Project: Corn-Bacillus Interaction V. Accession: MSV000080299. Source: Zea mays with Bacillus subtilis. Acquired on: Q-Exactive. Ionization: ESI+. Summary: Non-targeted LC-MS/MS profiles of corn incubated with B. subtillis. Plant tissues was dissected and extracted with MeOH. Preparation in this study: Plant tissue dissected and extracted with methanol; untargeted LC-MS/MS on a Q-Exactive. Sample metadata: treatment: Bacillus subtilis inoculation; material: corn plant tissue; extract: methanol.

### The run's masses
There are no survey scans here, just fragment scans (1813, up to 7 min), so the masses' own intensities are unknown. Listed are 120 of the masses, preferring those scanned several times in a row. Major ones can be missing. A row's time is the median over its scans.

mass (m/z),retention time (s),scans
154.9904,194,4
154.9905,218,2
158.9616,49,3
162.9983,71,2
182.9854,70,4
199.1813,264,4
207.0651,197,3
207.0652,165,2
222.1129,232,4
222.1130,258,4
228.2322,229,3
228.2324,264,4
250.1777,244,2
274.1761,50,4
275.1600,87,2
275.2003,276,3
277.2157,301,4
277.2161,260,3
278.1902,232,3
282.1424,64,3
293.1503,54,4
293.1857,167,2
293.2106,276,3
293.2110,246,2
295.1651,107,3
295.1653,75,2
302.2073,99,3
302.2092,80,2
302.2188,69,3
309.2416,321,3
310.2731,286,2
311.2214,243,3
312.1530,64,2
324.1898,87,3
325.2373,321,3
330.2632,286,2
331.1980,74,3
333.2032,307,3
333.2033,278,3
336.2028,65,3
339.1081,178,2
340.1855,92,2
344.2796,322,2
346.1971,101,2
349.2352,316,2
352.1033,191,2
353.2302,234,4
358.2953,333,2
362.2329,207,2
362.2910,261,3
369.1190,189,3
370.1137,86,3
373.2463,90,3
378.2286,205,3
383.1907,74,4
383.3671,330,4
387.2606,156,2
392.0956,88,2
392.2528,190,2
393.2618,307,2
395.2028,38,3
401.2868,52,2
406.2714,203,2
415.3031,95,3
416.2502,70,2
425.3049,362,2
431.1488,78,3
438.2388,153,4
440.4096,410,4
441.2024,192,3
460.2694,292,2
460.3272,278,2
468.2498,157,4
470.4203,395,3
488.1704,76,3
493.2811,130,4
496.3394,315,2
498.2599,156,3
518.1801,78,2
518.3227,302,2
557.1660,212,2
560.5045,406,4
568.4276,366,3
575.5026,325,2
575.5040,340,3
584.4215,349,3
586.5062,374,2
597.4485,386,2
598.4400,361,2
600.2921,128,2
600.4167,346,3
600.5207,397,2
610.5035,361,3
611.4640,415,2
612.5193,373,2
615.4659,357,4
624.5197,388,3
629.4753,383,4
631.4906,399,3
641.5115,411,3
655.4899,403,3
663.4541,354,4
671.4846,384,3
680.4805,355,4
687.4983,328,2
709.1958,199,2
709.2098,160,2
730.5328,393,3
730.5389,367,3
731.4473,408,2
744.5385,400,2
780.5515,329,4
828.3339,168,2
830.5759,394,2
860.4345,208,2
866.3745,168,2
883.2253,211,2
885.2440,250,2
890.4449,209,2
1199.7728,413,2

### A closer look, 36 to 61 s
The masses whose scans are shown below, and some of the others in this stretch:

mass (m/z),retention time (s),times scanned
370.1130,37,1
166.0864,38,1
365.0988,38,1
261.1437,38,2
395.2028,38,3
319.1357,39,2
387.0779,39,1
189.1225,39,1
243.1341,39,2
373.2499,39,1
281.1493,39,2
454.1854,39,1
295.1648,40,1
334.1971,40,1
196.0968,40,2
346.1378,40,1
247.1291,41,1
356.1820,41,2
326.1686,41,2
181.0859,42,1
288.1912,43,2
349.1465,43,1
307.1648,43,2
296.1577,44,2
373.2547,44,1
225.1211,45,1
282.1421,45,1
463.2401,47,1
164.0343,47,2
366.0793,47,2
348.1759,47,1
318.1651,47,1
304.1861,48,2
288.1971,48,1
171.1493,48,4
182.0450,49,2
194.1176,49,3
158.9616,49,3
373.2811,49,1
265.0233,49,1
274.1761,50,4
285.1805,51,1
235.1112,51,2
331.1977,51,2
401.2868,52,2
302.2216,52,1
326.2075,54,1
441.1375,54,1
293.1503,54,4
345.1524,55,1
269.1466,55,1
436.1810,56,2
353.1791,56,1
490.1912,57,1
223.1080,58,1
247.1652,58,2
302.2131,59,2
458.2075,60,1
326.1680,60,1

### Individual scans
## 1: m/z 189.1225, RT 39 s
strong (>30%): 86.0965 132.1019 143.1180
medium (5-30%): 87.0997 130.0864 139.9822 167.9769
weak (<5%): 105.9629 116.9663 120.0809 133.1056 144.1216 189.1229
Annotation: Ion formula C8H17N2O3+; adduct and structure open.
Peaks:
m/z 86.0965 C5H12N+
m/z 130.0864 C6H12NO2+ (C2H5NO lost)
m/z 132.1019 C6H14NO2+ (C2H3NO lost)
m/z 143.1180 C7H15N2O+ (CH2O2 lost)
m/z 189.1229 precursor

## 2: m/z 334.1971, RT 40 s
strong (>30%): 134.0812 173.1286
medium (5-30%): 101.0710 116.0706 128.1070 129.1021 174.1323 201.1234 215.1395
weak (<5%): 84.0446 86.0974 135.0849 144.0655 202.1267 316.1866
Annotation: Likely formula C14H27N3O6 ([M+H]+, ion C14H28N3O6+).
Peaks:
m/z 101.0710 C4H9N2O+
m/z 116.0706 C5H10NO2+
m/z 128.1070 C7H14NO+
m/z 129.1021 C6H13N2O+
m/z 134.0812 C5H12NO3+
m/z 173.1286 C8H17N2O2+
m/z 201.1234 C9H17N2O3+
m/z 215.1395 C10H19N2O3+
m/z 316.1866 C14H26N3O5+ (H2O lost)

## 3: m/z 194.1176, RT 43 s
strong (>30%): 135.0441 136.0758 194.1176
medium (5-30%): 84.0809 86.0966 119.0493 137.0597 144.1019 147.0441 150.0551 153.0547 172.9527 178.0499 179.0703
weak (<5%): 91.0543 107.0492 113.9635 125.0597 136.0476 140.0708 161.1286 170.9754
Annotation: Likely formula C11H15NO2 ([M+H]+, ion C11H16NO2+).
Peaks:
m/z 84.0809 C5H10N+
m/z 86.0966 C5H12N+
m/z 91.0543 C7H7+
m/z 107.0492 C7H7O+ (C4H9NO lost)
m/z 119.0493 C8H7O+ (C3H9NO lost)
m/z 125.0597 C7H9O2+ (C4H7N lost)
m/z 135.0441 C8H7O2+ (C3H9N lost)
m/z 136.0758 C8H10NO+ (C3H6O lost)
m/z 137.0597 C8H9O2+ (C3H7N lost)
m/z 140.0708 C7H10NO2+ (C4H6 lost)
m/z 144.1019 C7H14NO2+ (C4H2 lost)
m/z 150.0551 C8H8NO2+ (C3H8 lost)
m/z 194.1176 precursor

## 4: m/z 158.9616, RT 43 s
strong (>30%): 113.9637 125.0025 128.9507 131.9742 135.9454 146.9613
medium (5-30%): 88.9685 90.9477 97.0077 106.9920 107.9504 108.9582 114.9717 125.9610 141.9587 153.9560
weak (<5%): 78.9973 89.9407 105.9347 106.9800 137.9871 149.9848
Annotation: Likely salt cluster ion.

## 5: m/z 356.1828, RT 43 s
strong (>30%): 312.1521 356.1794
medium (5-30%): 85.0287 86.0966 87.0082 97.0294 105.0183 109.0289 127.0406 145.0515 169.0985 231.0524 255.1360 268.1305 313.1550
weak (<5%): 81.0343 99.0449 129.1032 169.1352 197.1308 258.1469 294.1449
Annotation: Low-mass fragments fit 129.1032 C6H13N2O+, 109.0289 C6H5O2+, 105.0183 C3H5O4+, 99.0449 C5H7O2+, 97.0294 C5H5O2+, 87.0082 C3H3O3+, 86.0966 C5H12N+, 85.0287 C4H5O2+, 81.0343 C5H5O+. Often a marker: 86.0966 (leucine or isoleucine immonium); isomers are possible. Formula: undetermined. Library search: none.

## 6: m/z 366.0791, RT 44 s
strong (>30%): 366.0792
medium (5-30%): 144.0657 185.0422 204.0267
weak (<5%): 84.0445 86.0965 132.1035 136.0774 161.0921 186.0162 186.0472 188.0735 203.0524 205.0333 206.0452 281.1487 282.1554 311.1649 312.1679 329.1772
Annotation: Likely formula C14H17NO9 ([M+Na]+, ion C14H17NNaO9+). A better scan would help confirm this.
Peaks:
m/z 84.0445 C4H6NO+
m/z 86.0965 C5H12N+
m/z 144.0657 C6H10NO3+
m/z 185.0422 C6H10NaO5+
m/z 186.0162 C8H5NNaO3+
m/z 203.0524 C6H12NaO6+
m/z 204.0267 C8H7NNaO4+
m/z 206.0452 C10H8NO4+
m/z 366.0792 precursor

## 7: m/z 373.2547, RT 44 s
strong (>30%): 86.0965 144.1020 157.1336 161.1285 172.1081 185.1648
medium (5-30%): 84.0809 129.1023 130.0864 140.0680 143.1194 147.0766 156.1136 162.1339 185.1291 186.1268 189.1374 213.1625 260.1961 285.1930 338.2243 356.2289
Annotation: Low-mass fragments fit 86.0965 C5H12N+, 84.0809 C5H10N+. Often a marker: 86.0965 (leucine or isoleucine immonium), 84.0809 (lysine or pipecolate immonium); isomers are possible. Formula: undetermined. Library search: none.

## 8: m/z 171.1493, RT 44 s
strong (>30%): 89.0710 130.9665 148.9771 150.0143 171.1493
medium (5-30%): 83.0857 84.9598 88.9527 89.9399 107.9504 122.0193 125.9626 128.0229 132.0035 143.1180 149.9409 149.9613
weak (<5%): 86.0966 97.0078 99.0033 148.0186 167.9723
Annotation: Ion formula probably C9H19N2O+. This spectrum alone may not be enough to confirm it. Some main peaks are unassigned, so the spectrum may be mixed.

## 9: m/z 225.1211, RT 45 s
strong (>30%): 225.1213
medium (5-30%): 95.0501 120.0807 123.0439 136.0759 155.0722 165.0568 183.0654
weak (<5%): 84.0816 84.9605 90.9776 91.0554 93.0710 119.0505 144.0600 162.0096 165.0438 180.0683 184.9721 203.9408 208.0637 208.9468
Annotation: Ion formula C9H18N2NaO3+; adduct and structure open. Another ion of the same compound would help confirm this.

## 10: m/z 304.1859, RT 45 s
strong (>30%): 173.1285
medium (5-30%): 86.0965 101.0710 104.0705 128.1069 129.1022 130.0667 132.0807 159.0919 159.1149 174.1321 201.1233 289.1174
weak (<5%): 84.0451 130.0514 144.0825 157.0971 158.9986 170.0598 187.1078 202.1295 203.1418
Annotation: Likely formula C13H25N3O5 ([M+H]+, ion C13H26N3O5+).
Peaks:
m/z 86.0965 C5H12N+
m/z 101.0710 C4H9N2O+
m/z 104.0705 C4H10NO2+
m/z 128.1069 C7H14NO+
m/z 129.1022 C6H13N2O+
m/z 132.0807 C9H10N+
m/z 157.0971 C7H13N2O2+
m/z 159.0919 C10H11N2+
m/z 173.1285 C8H17N2O2+
m/z 201.1233 C9H17N2O3+

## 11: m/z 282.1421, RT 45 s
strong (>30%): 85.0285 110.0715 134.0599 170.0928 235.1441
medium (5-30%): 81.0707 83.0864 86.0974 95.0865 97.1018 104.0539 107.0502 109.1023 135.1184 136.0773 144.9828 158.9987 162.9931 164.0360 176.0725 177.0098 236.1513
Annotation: Low-mass fragments fit 97.1018 C7H13+, 95.0865 C7H11+, 86.0974 C5H12N+, 85.0285 C4H5O2+, 83.0864 C6H11+, 81.0707 C6H9+. Often a marker: 86.0974 (leucine or isoleucine immonium); isomers are possible. Formula: undetermined. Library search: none.

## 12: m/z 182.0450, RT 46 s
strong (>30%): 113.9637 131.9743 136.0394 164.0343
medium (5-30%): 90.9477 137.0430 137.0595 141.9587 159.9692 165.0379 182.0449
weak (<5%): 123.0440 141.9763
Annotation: Likely DIBOA, O=C1C(O)Oc2ccccc2N1O or a close isomer (C8H7NO4, [M+H]+).
Peaks:
m/z 136.0394 C7H6NO2+ (CH2O2 lost)
m/z 164.0343 C8H6NO3+ (H2O lost)
m/z 182.0449 precursor
Candidates for C8H7NO4 [M+H]+, with the chance of each:
DIBOA, O=C1C(O)Oc2ccccc2N1O, p=0.46
O=C1Nc2ccc(O)cc2OC1O, p=0.04
other, p=0.50

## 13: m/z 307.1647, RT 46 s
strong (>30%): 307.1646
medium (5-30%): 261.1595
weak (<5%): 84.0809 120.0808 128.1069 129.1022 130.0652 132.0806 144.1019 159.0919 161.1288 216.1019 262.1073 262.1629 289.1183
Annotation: Ion formula probably C16H23N2O4+. A better scan would help confirm this.
Peaks:
m/z 84.0809 C5H10N+
m/z 120.0808 C8H10N+
m/z 128.1069 C7H14NO+
m/z 129.1022 C6H13N2O+
m/z 144.1019 C7H14NO2+
m/z 159.0919 C10H11N2+
m/z 161.1288 C7H17N2O2+
m/z 216.1019 C13H14NO2+ (C3H9NO2 lost)
m/z 261.1595 C15H21N2O2+ (CH2O2 lost)
m/z 307.1646 precursor

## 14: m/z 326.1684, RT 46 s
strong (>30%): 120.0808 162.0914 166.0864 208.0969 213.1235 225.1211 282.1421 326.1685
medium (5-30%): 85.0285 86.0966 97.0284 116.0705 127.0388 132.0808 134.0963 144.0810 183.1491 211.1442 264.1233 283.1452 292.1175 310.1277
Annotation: Ion formula probably C13H25N3NaO5+.
Peaks:
m/z 85.0285 C4H5O2+
m/z 86.0966 C5H12N+
m/z 97.0284 C5H5O2+
m/z 116.0705 C5H10NO2+
m/z 120.0808 C8H10N+
m/z 127.0388 C6H7O3+
m/z 132.0808 C9H10N+
m/z 134.0963 C9H12N+
m/z 144.0810 C10H10N+
m/z 162.0914 C10H12NO+
m/z 166.0864 C9H12NO2+
m/z 183.1491 C10H19N2O+
m/z 208.0969 C11H14NO3+
m/z 211.1442 C11H19N2O2+
m/z 213.1235 C10H17N2O3+
m/z 225.1211 C9H18N2NaO3+
m/z 282.1421 C11H21N3NaO4+ (C2H4O lost)
m/z 326.1685 precursor

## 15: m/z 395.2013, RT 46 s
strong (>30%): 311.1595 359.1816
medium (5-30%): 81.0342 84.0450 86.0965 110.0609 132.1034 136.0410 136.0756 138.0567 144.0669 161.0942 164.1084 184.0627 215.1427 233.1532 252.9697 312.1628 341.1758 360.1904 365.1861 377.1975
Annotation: Likely formula C16H30N2O9 ([M+H]+, ion C16H31N2O9+). A better scan would help confirm this.
Peaks:
m/z 81.0342 C5H5O+
m/z 84.0450 C4H6NO+
m/z 86.0965 C5H12N+
m/z 110.0609 C6H8NO+
m/z 136.0756 C8H10NO+
m/z 184.0627 C11H8N2O+•
m/z 215.1427 C15H19O+
m/z 233.1532 C15H21O2+
m/z 311.1595 C15H23N2O5+
m/z 359.1816 C16H27N2O7+ (2 H2O lost)

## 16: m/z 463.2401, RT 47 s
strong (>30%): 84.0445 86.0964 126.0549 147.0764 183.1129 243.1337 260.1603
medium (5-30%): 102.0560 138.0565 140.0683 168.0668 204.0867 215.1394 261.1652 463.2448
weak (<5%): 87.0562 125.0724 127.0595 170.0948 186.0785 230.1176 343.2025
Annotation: Ion formula probably C19H35N4O9+.
Peaks:
m/z 84.0445 C4H6NO+
m/z 86.0964 C5H12N+
m/z 102.0560 C4H8NO2+
m/z 126.0549 C6H8NO2+
m/z 140.0683 C5H8N4O+•
m/z 147.0764 C5H11N2O3+
m/z 183.1129 C9H15N2O2+
m/z 204.0867 C8H14NO5+
m/z 215.1394 C10H19N2O3+
m/z 243.1337 C11H19N2O4+
m/z 260.1603 C11H22N3O4+
m/z 463.2448 precursor

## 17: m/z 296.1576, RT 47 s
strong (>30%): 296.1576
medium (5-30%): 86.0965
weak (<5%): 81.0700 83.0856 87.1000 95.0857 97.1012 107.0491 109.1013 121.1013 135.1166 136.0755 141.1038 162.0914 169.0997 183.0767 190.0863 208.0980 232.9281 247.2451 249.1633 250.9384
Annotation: Likely formula C12H23N3O4 ([M+Na]+, ion C12H23N3NaO4+). Another ion of the same compound would help confirm this.
Peaks:
m/z 81.0700 C6H9+
m/z 83.0856 C6H11+
m/z 86.0965 C5H12N+
m/z 95.0857 C7H11+
m/z 97.1012 C7H13+
m/z 107.0491 C7H7O+
m/z 109.1013 C8H13+
m/z 121.1013 C9H13+
m/z 135.1166 C10H15+
m/z 136.0755 C8H10NO+
m/z 162.0914 C10H12NO+
m/z 183.0767 C8H11N2O3+
m/z 190.0863 C11H12NO2+
m/z 208.0980 C11H14NO3+
m/z 296.1576 precursor

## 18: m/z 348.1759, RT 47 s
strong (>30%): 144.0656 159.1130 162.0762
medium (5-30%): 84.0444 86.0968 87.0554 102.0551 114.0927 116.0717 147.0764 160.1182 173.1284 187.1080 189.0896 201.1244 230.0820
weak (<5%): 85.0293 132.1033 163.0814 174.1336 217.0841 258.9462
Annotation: Likely formula C14H25N3O7 ([M+H]+, ion C14H26N3O7+).
Peaks:
m/z 84.0444 C4H6NO+
m/z 86.0968 C5H12N+
m/z 87.0554 C3H7N2O+
m/z 102.0551 C4H8NO2+
m/z 116.0717 C5H10NO2+
m/z 144.0656 C6H10NO3+
m/z 147.0764 C5H11N2O3+
m/z 159.1130 C7H15N2O2+
m/z 162.0762 C6H12NO4+
m/z 173.1284 C8H17N2O2+
m/z 187.1080 C8H15N2O3+
m/z 201.1244 C9H17N2O3+
m/z 230.0820 C13H12NO3+

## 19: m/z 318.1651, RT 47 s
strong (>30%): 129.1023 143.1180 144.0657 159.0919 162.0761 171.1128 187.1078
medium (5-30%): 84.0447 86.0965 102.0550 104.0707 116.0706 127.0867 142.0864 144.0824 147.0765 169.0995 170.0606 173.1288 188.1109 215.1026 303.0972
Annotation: Low-mass fragments fit 159.0919 C10H11N2+, 144.0657 C6H10NO3+, 116.0706 C5H10NO2+, 104.0707 C4H10NO2+, 102.0550 C4H8NO2+, 86.0965 C5H12N+, 84.0447 C4H6NO+. Often a marker: 159.0919 (tryptophan immonium), 86.0965 (leucine or isoleucine immonium); isomers are possible. Ranked ion formulas (unconfirmed): C13H24N3O6+ 0.20. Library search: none.

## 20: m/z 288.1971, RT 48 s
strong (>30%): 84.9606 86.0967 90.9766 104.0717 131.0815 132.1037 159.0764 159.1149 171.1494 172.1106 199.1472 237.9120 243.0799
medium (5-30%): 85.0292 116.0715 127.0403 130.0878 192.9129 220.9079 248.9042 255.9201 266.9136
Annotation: Low-mass fragments fit 116.0715 C5H10NO2+, 104.0717 C4H10NO2+, 86.0967 C5H12N+, 85.0292 C4H5O2+. Often a marker: 86.0967 (leucine or isoleucine immonium); isomers are possible. Formula: undetermined. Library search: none.

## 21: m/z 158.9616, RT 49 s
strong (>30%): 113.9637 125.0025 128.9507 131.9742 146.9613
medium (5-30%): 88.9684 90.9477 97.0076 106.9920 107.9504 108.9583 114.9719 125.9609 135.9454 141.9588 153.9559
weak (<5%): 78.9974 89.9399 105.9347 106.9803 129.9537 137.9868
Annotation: Likely salt cluster ion.

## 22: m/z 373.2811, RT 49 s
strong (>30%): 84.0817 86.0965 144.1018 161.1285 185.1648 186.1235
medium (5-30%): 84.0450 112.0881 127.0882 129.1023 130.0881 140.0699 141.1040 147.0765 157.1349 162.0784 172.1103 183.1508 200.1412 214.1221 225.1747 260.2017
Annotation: [M+H]+ of C18H36N4O4; a weak lead is leucylisoleucyllysine, CCC(C)C(NC(=O)C(N)CC(C)C)C(=O)NC(CCCCN)C(=O)O or something close to it.
Peaks:
m/z 84.0450 C4H6NO+
m/z 84.0817 C5H10N+
m/z 86.0965 C5H12N+
m/z 129.1023 C6H13N2O+
m/z 140.0699 C7H10NO2+
m/z 144.1018 C7H14NO2+
m/z 147.0765 C5H11N2O3+
m/z 161.1285 C7H17N2O2+
m/z 162.0784 C9H10N2O+•
m/z 185.1648 C10H21N2O+
m/z 186.1235 C8H16N3O2+
m/z 260.2017 C17H26NO+

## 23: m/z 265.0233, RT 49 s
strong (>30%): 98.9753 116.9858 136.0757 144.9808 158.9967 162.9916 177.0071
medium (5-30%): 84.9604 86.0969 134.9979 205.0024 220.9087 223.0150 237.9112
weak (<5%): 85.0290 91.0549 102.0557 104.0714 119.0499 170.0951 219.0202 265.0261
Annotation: Probably not a sample metabolite as such: calcium adduct ion, CaC7H13O8+.

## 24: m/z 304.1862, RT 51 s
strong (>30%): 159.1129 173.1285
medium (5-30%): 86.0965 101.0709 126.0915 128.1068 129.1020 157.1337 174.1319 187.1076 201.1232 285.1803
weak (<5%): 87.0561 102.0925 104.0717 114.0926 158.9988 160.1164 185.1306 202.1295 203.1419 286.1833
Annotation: Likely formula C13H25N3O5 ([M+H]+, ion C13H26N3O5+).
Peaks:
m/z 86.0965 C5H12N+
m/z 101.0709 C4H9N2O+
m/z 126.0915 C7H12NO+
m/z 128.1068 C7H14NO+
m/z 129.1020 C6H13N2O+
m/z 157.1337 C8H17N2O+
m/z 159.1129 C7H15N2O2+
m/z 173.1285 C8H17N2O2+
m/z 187.1076 C8H15N2O3+
m/z 201.1232 C9H17N2O3+

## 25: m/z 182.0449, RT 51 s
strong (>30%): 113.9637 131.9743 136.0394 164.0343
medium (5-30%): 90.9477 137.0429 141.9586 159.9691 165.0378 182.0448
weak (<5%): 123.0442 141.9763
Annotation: Likely DIBOA, O=C1C(O)Oc2ccccc2N1O or a close isomer (C8H7NO4, [M+H]+).
Peaks:
m/z 136.0394 C7H6NO2+ (CH2O2 lost)
m/z 164.0343 C8H6NO3+ (H2O lost)
m/z 182.0448 precursor
Candidates for C8H7NO4 [M+H]+, with the chance of each:
DIBOA, O=C1C(O)Oc2ccccc2N1O, p=0.46
O=C1Nc2ccc(O)cc2OC1O, p=0.04
other, p=0.50

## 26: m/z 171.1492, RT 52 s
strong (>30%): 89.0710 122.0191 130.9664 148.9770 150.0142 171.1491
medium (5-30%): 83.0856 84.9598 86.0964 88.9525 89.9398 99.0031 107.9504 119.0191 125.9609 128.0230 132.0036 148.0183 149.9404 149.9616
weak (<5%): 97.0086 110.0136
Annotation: Ion formula probably C9H19N2O+. A better scan would help confirm this. Some main peaks are unassigned, so the spectrum may be mixed.

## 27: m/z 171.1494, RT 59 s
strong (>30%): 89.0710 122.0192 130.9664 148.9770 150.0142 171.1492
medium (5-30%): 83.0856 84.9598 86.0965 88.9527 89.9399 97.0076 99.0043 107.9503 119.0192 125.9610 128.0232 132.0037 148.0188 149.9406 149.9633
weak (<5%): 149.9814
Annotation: Ion formula probably C9H19N2O+. A better scan would help confirm this. Some main peaks are unassigned, so the spectrum may be mixed.

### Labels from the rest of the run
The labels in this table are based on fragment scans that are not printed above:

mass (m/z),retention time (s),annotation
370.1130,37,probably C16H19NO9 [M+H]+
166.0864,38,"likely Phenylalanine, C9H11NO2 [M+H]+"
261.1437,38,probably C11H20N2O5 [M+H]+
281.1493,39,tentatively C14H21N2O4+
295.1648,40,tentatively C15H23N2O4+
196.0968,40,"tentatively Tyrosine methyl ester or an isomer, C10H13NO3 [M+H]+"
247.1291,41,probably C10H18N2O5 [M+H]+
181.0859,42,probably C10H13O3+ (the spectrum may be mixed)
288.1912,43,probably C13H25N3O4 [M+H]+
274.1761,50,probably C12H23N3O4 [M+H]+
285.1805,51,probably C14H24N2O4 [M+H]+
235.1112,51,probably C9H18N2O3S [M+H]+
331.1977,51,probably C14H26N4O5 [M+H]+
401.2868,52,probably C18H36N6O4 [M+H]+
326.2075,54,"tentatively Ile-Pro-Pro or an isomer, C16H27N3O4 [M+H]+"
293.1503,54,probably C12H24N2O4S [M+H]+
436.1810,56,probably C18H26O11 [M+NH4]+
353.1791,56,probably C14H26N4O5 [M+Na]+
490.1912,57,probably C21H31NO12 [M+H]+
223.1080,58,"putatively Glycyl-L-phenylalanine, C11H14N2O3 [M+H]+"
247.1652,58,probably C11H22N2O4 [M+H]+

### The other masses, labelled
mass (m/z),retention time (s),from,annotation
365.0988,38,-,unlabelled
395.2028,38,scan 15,probably C16H30N2O9 [M+H]+
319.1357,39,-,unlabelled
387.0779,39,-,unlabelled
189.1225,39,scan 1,C8H17N2O3+
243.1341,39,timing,probably [M+H-H2O]+ of the molecule that gives 261.1437 (C11H20N2O5)
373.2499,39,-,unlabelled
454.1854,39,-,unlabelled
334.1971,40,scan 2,probably C14H27N3O6 [M+H]+
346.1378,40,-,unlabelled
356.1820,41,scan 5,unlabelled
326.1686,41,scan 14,tentatively C13H25N3NaO5+
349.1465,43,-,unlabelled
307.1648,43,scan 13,tentatively C16H23N2O4+
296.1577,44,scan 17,probably C12H23N3O4 [M+Na]+
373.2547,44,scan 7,unlabelled
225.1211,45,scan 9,probably C9H18N2NaO3+
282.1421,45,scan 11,unlabelled
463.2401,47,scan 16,tentatively C19H35N4O9+
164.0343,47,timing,probably [M+H-H2O]+ of the molecule that gives 182.0450 (likely DIBOA or an isomer)
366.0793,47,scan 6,probably C14H17NO9 [M+Na]+
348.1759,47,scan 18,probably C14H25N3O7 [M+H]+
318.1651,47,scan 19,unlabelled
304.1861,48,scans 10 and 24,probably C13H25N3O5 [M+H]+
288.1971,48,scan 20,unlabelled
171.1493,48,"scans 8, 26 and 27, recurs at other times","tentatively C9H19N2O+ (the spectrum may be mixed) (perhaps background, or a peak's tail)"
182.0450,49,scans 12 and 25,"likely DIBOA or an isomer, C8H7NO4 [M+H]+"
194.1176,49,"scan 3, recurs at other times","probably C11H15NO2 [M+H]+ (perhaps background, or a peak's tail)"
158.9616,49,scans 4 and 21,probably a salt cluster ion
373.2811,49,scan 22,"tentatively leucylisoleucyllysine or an isomer, C18H36N4O4 [M+H]+"
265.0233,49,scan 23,probably a calcium adduct ion
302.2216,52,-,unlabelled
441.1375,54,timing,probably [M+Na]+ of the molecule that gives 436.1810 (C18H26O11)
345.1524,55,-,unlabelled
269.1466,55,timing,probably [M+Na]+ of the molecule that gives 247.1652 (C11H22N2O4)
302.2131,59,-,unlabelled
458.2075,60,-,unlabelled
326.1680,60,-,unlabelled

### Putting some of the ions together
- At 38 s, 2 masses probably come from one molecule, C11H20N2O5: 261.1437 [M+H]+ and 243.1341 [M+H-H2O]+.
- At 49 s, 2 masses probably come from one molecule, likely DIBOA or an isomer (C8H7NO4): 182.0450 [M+H]+ and 164.0343 [M+H-H2O]+.
- At 56 s, 2 masses probably come from one molecule, C18H26O11: 436.1810 [M+NH4]+ and 441.1375 [M+Na]+.
- At 58 s, 2 masses probably come from one molecule, C11H22N2O4: 247.1652 [M+H]+ and 269.1466 [M+Na]+.